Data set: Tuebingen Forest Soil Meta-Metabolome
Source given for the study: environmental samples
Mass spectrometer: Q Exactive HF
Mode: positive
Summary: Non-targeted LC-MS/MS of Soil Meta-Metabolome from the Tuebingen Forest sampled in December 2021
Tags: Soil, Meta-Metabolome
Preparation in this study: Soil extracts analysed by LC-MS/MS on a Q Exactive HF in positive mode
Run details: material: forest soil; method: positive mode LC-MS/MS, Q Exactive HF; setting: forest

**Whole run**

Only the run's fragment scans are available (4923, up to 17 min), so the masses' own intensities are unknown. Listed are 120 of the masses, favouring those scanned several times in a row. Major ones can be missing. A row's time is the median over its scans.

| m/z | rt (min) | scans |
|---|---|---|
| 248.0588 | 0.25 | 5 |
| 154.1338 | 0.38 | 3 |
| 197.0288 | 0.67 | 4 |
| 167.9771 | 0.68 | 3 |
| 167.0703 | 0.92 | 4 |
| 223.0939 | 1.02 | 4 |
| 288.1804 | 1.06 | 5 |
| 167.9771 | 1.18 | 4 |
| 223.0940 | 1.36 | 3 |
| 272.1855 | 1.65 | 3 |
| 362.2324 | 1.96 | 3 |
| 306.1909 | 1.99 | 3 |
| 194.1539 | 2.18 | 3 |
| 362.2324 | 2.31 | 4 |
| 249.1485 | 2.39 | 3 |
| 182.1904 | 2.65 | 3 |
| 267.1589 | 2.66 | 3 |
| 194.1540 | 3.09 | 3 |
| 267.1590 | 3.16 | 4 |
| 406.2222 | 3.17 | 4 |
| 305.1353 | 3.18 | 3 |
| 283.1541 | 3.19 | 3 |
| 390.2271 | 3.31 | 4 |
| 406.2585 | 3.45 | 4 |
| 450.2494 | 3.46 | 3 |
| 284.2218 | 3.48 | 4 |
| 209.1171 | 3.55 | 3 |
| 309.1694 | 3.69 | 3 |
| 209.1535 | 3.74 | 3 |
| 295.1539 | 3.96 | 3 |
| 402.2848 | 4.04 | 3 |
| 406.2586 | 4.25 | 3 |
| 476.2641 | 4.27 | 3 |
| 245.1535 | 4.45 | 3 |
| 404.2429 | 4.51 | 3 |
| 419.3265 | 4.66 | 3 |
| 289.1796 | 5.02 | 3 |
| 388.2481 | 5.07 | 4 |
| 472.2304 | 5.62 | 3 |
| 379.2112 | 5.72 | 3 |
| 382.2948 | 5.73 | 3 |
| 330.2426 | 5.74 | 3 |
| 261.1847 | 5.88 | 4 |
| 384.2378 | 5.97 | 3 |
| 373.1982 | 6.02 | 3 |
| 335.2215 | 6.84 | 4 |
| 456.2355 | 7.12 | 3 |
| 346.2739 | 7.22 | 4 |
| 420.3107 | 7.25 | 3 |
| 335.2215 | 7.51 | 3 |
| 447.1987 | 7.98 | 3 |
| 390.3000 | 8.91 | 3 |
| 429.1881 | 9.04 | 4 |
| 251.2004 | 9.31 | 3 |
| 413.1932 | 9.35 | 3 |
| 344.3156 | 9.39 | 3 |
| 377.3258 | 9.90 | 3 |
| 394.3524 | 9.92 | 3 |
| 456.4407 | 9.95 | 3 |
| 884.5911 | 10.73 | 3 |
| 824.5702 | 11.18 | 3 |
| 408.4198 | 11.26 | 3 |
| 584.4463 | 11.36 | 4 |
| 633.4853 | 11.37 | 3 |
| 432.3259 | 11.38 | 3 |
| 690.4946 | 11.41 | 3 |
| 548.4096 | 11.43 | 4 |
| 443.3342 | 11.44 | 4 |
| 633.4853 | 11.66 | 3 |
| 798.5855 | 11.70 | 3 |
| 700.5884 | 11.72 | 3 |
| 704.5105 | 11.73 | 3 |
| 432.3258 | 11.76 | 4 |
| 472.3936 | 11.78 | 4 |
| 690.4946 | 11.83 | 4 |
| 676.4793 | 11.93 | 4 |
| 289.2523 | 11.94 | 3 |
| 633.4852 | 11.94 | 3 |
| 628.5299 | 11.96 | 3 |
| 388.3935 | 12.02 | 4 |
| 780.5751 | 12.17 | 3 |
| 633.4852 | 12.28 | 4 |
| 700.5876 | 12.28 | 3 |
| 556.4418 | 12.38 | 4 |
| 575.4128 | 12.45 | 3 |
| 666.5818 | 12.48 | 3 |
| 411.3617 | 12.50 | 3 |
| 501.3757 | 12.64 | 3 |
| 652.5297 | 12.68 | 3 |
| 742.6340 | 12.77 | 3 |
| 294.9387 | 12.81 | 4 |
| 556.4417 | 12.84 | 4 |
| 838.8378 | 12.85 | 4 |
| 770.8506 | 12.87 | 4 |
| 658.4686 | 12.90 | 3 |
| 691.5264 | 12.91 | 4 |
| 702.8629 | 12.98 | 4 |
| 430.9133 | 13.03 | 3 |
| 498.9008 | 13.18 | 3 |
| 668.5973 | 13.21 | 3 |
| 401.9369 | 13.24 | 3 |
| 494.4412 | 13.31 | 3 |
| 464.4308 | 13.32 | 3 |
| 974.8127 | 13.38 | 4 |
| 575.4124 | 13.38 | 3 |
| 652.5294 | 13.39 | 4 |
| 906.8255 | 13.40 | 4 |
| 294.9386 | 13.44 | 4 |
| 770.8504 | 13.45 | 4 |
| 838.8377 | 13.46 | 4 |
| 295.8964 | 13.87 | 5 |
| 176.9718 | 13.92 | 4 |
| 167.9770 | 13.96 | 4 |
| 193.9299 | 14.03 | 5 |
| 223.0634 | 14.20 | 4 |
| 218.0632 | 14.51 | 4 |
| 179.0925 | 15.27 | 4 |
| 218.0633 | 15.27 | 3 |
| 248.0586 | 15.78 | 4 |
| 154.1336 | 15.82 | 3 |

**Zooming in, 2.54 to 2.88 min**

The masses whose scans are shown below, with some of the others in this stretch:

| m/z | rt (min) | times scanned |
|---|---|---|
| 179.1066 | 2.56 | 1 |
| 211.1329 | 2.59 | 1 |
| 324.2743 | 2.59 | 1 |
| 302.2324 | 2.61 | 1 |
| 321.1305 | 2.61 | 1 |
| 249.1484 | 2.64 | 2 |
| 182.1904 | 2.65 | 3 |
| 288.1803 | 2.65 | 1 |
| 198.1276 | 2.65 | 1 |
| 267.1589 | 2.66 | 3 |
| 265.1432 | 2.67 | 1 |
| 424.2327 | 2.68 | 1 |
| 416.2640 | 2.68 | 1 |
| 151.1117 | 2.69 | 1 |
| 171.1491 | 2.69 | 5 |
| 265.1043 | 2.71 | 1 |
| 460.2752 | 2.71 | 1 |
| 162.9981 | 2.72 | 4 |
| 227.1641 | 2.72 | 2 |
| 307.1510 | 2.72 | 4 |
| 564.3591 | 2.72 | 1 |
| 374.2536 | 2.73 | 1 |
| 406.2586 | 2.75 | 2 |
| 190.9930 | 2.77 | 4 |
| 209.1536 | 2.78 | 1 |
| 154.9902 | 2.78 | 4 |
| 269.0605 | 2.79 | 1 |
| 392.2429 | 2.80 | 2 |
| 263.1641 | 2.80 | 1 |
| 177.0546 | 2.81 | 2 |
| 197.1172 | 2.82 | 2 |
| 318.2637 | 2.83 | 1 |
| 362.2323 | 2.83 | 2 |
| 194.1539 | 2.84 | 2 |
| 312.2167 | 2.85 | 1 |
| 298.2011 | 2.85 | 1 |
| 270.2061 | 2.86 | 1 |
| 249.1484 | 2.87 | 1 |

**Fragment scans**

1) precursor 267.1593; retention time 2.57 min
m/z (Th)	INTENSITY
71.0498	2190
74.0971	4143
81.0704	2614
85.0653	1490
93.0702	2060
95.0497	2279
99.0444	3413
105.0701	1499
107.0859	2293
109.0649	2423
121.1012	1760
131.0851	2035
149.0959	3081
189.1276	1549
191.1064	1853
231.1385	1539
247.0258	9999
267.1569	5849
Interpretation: Mass differences fit 2 H2O to 231.1385. By mass alone: 149.0959 C10H13O+, 109.0649 C7H9O+, 107.0859 C8H11+, 105.0701 C8H9+, 99.0444 C5H7O2+, 95.0497 C6H7O+, 93.0702 C7H9+, 85.0653 C5H9O+, 81.0704 C6H9+.

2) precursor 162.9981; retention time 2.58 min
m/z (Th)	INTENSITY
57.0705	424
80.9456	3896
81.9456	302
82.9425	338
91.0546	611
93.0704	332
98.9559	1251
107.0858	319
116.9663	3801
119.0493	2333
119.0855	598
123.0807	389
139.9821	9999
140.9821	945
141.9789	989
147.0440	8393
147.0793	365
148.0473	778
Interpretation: Reads as inorganic or metal-containing ion. A better scan would help confirm this.

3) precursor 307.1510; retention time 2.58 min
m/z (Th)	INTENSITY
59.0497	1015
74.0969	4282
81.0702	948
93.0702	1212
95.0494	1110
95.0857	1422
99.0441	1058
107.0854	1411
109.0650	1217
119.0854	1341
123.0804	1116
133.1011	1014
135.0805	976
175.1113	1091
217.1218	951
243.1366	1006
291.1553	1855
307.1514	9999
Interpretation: Ion C15H24NaO5+, likely [M+Na]+ of C15H24O5; structure open.
Peaks: 307.1514: C15H24NaO5+ (precursor); 243.1366: C14H20NaO2+; 217.1218: C14H17O2+; 175.1113: C12H15O+; 135.0805: C9H11O+; 123.0804: C8H11O+; 119.0854: C9H11+; 109.0650: C7H9O+; 107.0854: C8H11+; 99.0441: C5H7O2+; 95.0857: C7H11+; 95.0494: C6H7O+; 93.0702: C7H9+; 81.0702: C6H9+; 59.0497: C3H7O+

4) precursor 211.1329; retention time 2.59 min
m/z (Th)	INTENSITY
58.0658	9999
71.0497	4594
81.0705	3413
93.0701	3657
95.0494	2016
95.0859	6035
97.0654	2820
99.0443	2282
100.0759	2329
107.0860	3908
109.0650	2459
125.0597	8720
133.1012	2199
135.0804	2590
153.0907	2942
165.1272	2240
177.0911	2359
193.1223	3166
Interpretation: Ion C12H19O3+, likely [M+H]+ of C12H18O3; structure open.
Peaks: 193.1223: C12H17O2+; 177.0911: C11H13O2+; 165.1272: C11H17O+; 153.0907: C9H13O2+; 135.0804: C9H11O+; 125.0597: C7H9O2+; 109.0650: C7H9O+; 107.0860: C8H11+; 99.0443: C5H7O2+; 97.0654: C6H9O+; 95.0859: C7H11+; 95.0494: C6H7O+; 93.0701: C7H9+; 81.0705: C6H9+; 71.0497: C4H7O+

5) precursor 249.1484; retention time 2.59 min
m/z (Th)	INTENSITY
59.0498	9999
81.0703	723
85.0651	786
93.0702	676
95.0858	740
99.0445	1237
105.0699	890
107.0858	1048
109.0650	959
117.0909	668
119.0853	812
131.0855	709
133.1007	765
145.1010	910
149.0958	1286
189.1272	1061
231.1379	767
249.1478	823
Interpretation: Composition C15H21O3+; not identified further.
Peaks: 249.1478: C15H21O3+ (precursor); 231.1379: C15H19O2+; 189.1272: C13H17O+; 149.0958: C10H13O+; 119.0853: C9H11+; 117.0909: C6H13O2+; 109.0650: C7H9O+; 107.0858: C8H11+; 105.0699: C8H9+; 99.0445: C5H7O2+; 95.0858: C7H11+; 93.0702: C7H9+; 85.0651: C5H9O+; 81.0703: C6H9+; 59.0498: C3H7O+

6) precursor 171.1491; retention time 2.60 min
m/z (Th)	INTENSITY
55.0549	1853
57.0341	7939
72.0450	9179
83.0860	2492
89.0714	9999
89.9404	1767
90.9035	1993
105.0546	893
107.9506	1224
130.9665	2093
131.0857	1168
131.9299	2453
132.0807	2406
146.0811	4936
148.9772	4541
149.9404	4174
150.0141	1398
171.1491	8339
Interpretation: Ion C9H19N2O+, likely [M+H]+ of C9H18N2O; structure open.
Peaks: 171.1491: C9H19N2O+ (precursor); 89.0714: C3H9N2O+; 83.0860: C6H11+; 72.0450: C3H6NO+; 57.0341: C3H5O+; 55.0549: C4H7+

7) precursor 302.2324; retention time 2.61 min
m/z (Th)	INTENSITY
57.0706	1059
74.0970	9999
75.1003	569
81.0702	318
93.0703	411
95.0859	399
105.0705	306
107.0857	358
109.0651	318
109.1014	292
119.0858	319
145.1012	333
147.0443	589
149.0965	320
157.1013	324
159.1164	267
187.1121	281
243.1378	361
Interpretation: Composition C16H32NO4+; not identified further.
Peaks: 93.0703: C7H9+; 57.0706: C4H9+

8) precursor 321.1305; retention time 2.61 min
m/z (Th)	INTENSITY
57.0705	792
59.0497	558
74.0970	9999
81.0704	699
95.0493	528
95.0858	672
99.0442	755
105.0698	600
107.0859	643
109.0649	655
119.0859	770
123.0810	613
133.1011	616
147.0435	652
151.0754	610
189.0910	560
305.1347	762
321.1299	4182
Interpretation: By mass alone: 123.0810 C8H11O+, 119.0859 C9H11+, 109.0649 C7H9O+, 107.0859 C8H11+, 105.0698 C8H9+, 99.0442 C5H7O2+, 95.0858 C7H11+, 95.0493 C6H7O+, 81.0704 C6H9+, 74.0970 C4H12N+, 59.0497 C3H7O+.

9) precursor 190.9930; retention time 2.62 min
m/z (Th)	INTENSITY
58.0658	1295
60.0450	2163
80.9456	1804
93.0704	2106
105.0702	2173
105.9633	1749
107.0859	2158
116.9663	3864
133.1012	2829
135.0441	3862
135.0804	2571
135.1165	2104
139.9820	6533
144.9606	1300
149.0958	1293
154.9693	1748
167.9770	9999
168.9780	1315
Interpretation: Reads as inorganic or metal-containing ion.

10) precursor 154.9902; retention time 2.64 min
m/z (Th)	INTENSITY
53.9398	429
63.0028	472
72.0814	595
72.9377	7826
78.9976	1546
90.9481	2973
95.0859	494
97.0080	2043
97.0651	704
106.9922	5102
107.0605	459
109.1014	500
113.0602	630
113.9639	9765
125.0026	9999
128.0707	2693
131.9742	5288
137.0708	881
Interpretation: Likely iron adduct ion: FeC4H7N2O+.

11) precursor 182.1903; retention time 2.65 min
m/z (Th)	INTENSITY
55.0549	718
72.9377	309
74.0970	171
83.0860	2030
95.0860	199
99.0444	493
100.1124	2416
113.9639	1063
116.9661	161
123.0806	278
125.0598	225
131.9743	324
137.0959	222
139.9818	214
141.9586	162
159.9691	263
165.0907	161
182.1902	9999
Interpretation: Composition C12H24N+; not identified further.
Peaks: 182.1902: C12H24N+ (precursor); 100.1124: C6H14N+; 95.0860: C7H11+; 83.0860: C6H11+; 74.0970: C4H12N+; 55.0549: C4H7+

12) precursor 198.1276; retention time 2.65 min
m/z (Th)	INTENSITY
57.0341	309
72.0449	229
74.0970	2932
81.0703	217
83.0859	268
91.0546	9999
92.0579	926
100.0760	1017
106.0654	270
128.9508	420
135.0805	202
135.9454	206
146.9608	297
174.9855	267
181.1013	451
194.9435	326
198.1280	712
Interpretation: Composition C14H16N+; not identified further.
Peaks: 198.1280: C14H16N+ (precursor); 181.1013: C14H13+; 91.0546: C7H7+

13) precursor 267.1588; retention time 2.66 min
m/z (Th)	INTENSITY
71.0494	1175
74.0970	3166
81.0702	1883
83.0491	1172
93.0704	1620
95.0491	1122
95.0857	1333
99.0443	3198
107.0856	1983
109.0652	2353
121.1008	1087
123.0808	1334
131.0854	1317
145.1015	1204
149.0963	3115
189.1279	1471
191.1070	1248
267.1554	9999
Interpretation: By mass alone: 149.0963 C10H13O+, 123.0808 C8H11O+, 109.0652 C7H9O+, 107.0856 C8H11+, 99.0443 C5H7O2+, 95.0857 C7H11+, 95.0491 C6H7O+, 93.0704 C7H9+, 83.0491 C5H7O+, 81.0702 C6H9+, 74.0970 C4H12N+, 71.0494 C4H7O+.

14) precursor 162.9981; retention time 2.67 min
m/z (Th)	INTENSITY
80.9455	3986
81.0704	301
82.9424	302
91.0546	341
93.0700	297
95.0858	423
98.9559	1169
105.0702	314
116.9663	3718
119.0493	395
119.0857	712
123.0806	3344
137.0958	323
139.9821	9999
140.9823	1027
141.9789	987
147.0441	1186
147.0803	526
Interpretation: Reads as inorganic or metal-containing ion.

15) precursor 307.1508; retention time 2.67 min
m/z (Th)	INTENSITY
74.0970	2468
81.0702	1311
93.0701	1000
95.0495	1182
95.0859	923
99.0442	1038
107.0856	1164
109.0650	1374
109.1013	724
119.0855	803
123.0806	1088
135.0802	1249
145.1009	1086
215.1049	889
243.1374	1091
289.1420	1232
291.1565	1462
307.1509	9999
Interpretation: Ion C15H24NaO5+, likely [M+Na]+ of C15H24O5; structure open.
Peaks: 307.1509: C15H24NaO5+ (precursor); 289.1420: C15H22NaO4+; 215.1049: C12H16NaO2+; 135.0802: C9H11O+; 123.0806: C8H11O+; 119.0855: C9H11+; 109.1013: C8H13+; 109.0650: C7H9O+; 107.0856: C8H11+; 99.0442: C5H7O2+; 95.0859: C7H11+; 95.0495: C6H7O+; 93.0701: C7H9+; 81.0702: C6H9+

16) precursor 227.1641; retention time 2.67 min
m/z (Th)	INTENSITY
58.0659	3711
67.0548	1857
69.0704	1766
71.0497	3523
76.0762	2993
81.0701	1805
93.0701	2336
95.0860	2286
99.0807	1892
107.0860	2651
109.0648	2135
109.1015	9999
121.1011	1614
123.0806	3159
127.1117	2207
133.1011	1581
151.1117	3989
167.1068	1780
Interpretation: Ion C13H23O3+, likely [M+H]+ of C13H22O3; structure open.
Peaks: 167.1068: C10H15O2+; 151.1117: C10H15O+; 127.1117: C8H15O+; 123.0806: C8H11O+; 109.1015: C8H13+; 109.0648: C7H9O+; 107.0860: C8H11+; 99.0807: C6H11O+; 95.0860: C7H11+; 93.0701: C7H9+; 81.0701: C6H9+; 71.0497: C4H7O+; 69.0704: C5H9+; 67.0548: C5H7+

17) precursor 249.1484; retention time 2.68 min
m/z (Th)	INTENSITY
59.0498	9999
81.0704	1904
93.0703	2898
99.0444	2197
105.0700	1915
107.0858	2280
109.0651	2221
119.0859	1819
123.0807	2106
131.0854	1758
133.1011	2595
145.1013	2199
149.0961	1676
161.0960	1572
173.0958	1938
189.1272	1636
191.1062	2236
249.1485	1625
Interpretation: Composition C15H21O3+; not identified further.
Peaks: 249.1485: C15H21O3+ (precursor); 191.1062: C12H15O2+; 189.1272: C13H17O+; 173.0958: C12H13O+; 161.0960: C11H13O+; 149.0961: C10H13O+; 123.0807: C8H11O+; 119.0859: C9H11+; 109.0651: C7H9O+; 107.0858: C8H11+; 105.0700: C8H9+; 99.0444: C5H7O2+; 93.0703: C7H9+; 81.0704: C6H9+; 59.0498: C3H7O+

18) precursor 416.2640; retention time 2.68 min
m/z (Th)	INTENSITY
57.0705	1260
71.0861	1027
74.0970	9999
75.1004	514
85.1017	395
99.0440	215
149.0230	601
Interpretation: Formula candidates: C21H38NO7+, score 0.67. Assuming C21H38NO7+: assigned product ions: 149.0230 C8H5O3+, 71.0861 C5H11+, 57.0705 C4H9+.

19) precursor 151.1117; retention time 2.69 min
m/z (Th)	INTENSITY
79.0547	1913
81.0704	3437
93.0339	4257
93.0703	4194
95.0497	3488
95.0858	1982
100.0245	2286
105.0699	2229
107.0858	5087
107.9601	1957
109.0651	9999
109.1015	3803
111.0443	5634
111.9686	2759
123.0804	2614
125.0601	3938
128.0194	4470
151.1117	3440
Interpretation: Composition C10H15O+; not identified further.
Peaks: 151.1117: C10H15O+ (precursor); 123.0804: C8H11O+; 109.1015: C8H13+; 109.0651: C7H9O+; 107.0858: C8H11+; 105.0699: C8H9+; 95.0858: C7H11+; 95.0497: C6H7O+; 93.0703: C7H9+; 93.0339: C6H5O+; 81.0704: C6H9+; 79.0547: C6H7+

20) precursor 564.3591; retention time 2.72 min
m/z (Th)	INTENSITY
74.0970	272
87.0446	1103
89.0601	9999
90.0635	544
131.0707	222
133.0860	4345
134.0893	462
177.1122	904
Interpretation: Level 3: C24H50O13 | [M+NH4]+ | dodecaethylene glycol or isomer | C(COCCOCCOCCOCCOCCOCCOCCO)OCCOCCOCCOCCO. (Organooxygen compounds).
Peaks: 177.1122: C8H17O4+; 131.0707: C6H11O3+; 89.0601: C4H9O2+; 87.0446: C4H7O2+

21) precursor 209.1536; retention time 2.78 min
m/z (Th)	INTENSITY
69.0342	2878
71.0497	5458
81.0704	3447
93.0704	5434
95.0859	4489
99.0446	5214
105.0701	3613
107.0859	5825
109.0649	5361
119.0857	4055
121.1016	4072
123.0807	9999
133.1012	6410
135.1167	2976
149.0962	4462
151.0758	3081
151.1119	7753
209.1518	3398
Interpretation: Comes out with scan 16, and together they fit one molecule, C13H22O3, as [M+H]+ there and [M+H-H2O]+ here. That would make the ion C13H21O2+.
Peaks: 209.1518: C13H21O2+ (precursor); 151.1119: C10H15O+; 151.0758: C9H11O2+; 149.0962: C10H13O+; 123.0807: C8H11O+; 119.0857: C9H11+; 109.0649: C7H9O+; 107.0859: C8H11+; 105.0701: C8H9+; 99.0446: C5H7O2+; 95.0859: C7H11+; 93.0704: C7H9+; 81.0704: C6H9+; 71.0497: C4H7O+; 69.0342: C4H5O+

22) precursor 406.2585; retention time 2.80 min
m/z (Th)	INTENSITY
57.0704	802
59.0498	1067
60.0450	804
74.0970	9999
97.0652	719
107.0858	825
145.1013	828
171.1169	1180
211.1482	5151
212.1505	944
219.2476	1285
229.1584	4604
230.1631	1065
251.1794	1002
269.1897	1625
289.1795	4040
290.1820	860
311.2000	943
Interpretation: Composition C23H36NO5+; not identified further.
Peaks: 289.1795: C18H25O3+; 269.1897: C19H25O+; 229.1584: C16H21O+; 211.1482: C16H19+; 107.0858: C8H11+; 97.0652: C6H9O+; 59.0498: C3H7O+; 57.0704: C4H9+

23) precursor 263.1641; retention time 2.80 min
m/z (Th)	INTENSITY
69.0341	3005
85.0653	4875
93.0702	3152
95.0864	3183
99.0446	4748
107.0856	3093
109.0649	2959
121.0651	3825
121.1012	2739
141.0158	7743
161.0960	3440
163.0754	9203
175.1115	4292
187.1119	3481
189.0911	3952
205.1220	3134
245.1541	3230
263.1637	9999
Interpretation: Ion C16H23O3+, likely [M+H]+ of C16H22O3; structure open.
Peaks: 263.1637: C16H23O3+ (precursor); 245.1541: C16H21O2+; 205.1220: C13H17O2+; 189.0911: C12H13O2+; 187.1119: C13H15O+; 175.1115: C12H15O+; 163.0754: C10H11O2+; 161.0960: C11H13O+; 121.0651: C8H9O+; 109.0649: C7H9O+; 107.0856: C8H11+; 99.0446: C5H7O2+; 95.0864: C7H11+; 93.0702: C7H9+; 85.0653: C5H9O+; 69.0341: C4H5O+

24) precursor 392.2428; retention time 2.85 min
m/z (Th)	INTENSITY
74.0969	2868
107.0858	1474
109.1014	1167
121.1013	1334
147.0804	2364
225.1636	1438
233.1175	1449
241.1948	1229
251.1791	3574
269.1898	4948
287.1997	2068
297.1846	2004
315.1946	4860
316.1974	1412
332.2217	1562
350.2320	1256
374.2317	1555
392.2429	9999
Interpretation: Composition C22H34NO5+; not identified further. Likely class: Prenol lipids.
Peaks: 392.2429: C22H34NO5+ (precursor); 332.2217: C20H30NO3+; 297.1846: C20H25O2+; 269.1898: C19H25O+; 251.1791: C19H23+; 241.1948: C18H25+; 233.1175: C14H17O3+; 225.1636: C17H21+; 109.1014: C8H13+; 107.0858: C8H11+

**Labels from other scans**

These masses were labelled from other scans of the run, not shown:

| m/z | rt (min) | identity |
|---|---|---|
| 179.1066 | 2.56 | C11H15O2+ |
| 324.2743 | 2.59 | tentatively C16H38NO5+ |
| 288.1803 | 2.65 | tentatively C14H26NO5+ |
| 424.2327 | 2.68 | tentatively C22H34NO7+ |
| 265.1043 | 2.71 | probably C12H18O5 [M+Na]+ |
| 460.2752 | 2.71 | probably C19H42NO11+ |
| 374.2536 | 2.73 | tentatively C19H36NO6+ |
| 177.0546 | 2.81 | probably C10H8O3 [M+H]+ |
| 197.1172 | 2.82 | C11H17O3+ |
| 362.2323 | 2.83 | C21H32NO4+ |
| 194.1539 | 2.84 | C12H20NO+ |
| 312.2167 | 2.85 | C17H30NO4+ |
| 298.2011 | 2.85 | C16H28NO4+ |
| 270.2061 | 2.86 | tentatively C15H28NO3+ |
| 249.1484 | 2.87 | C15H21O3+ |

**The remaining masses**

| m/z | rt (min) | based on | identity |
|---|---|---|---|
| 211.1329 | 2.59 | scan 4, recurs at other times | probably C12H18O3 [M+H]+ (perhaps background, or a peak's tail) |
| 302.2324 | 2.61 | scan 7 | C16H32NO4+ |
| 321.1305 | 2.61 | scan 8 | no label |
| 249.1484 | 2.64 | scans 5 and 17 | C15H21O3+ |
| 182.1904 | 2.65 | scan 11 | C12H24N+ |
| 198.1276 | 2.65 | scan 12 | C14H16N+ |
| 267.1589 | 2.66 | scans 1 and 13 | no label |
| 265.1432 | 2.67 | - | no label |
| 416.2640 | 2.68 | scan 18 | no label |
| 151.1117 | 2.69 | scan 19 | C10H15O+ |
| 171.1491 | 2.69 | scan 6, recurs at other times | probably C9H18N2O [M+H]+ (perhaps background, or a peak's tail) |
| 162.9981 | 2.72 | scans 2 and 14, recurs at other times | probably an inorganic or metal-containing ion (perhaps background, or a peak's tail) |
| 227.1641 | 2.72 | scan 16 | probably C13H22O3 [M+H]+ |
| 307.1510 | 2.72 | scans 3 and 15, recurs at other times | probably C15H24O5 [M+Na]+ (perhaps background, or a peak's tail) |
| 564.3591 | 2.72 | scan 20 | tentatively dodecaethylene glycol or an isomer, C24H50O13 [M+NH4]+, usually a lab contaminant |
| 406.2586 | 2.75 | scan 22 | C23H36NO5+ |
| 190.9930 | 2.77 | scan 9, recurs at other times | probably an inorganic or metal-containing ion (perhaps background, or a peak's tail) |
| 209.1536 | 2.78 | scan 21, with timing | probably [M+H-H2O]+ of the molecule that gives 227.1641 (C13H22O3) |
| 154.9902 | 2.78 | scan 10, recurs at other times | probably an iron adduct ion (perhaps background, or a peak's tail) |
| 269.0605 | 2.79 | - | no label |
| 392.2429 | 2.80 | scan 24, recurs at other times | C22H34NO5+ (perhaps background, or a peak's tail) |
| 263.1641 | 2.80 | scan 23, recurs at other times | probably C16H22O3 [M+H]+ (perhaps background, or a peak's tail) |
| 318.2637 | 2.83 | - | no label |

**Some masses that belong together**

- At 2.72 min, 2 masses probably come from one molecule, C13H22O3: 227.1641 [M+H]+ and 209.1536 [M+H-H2O]+.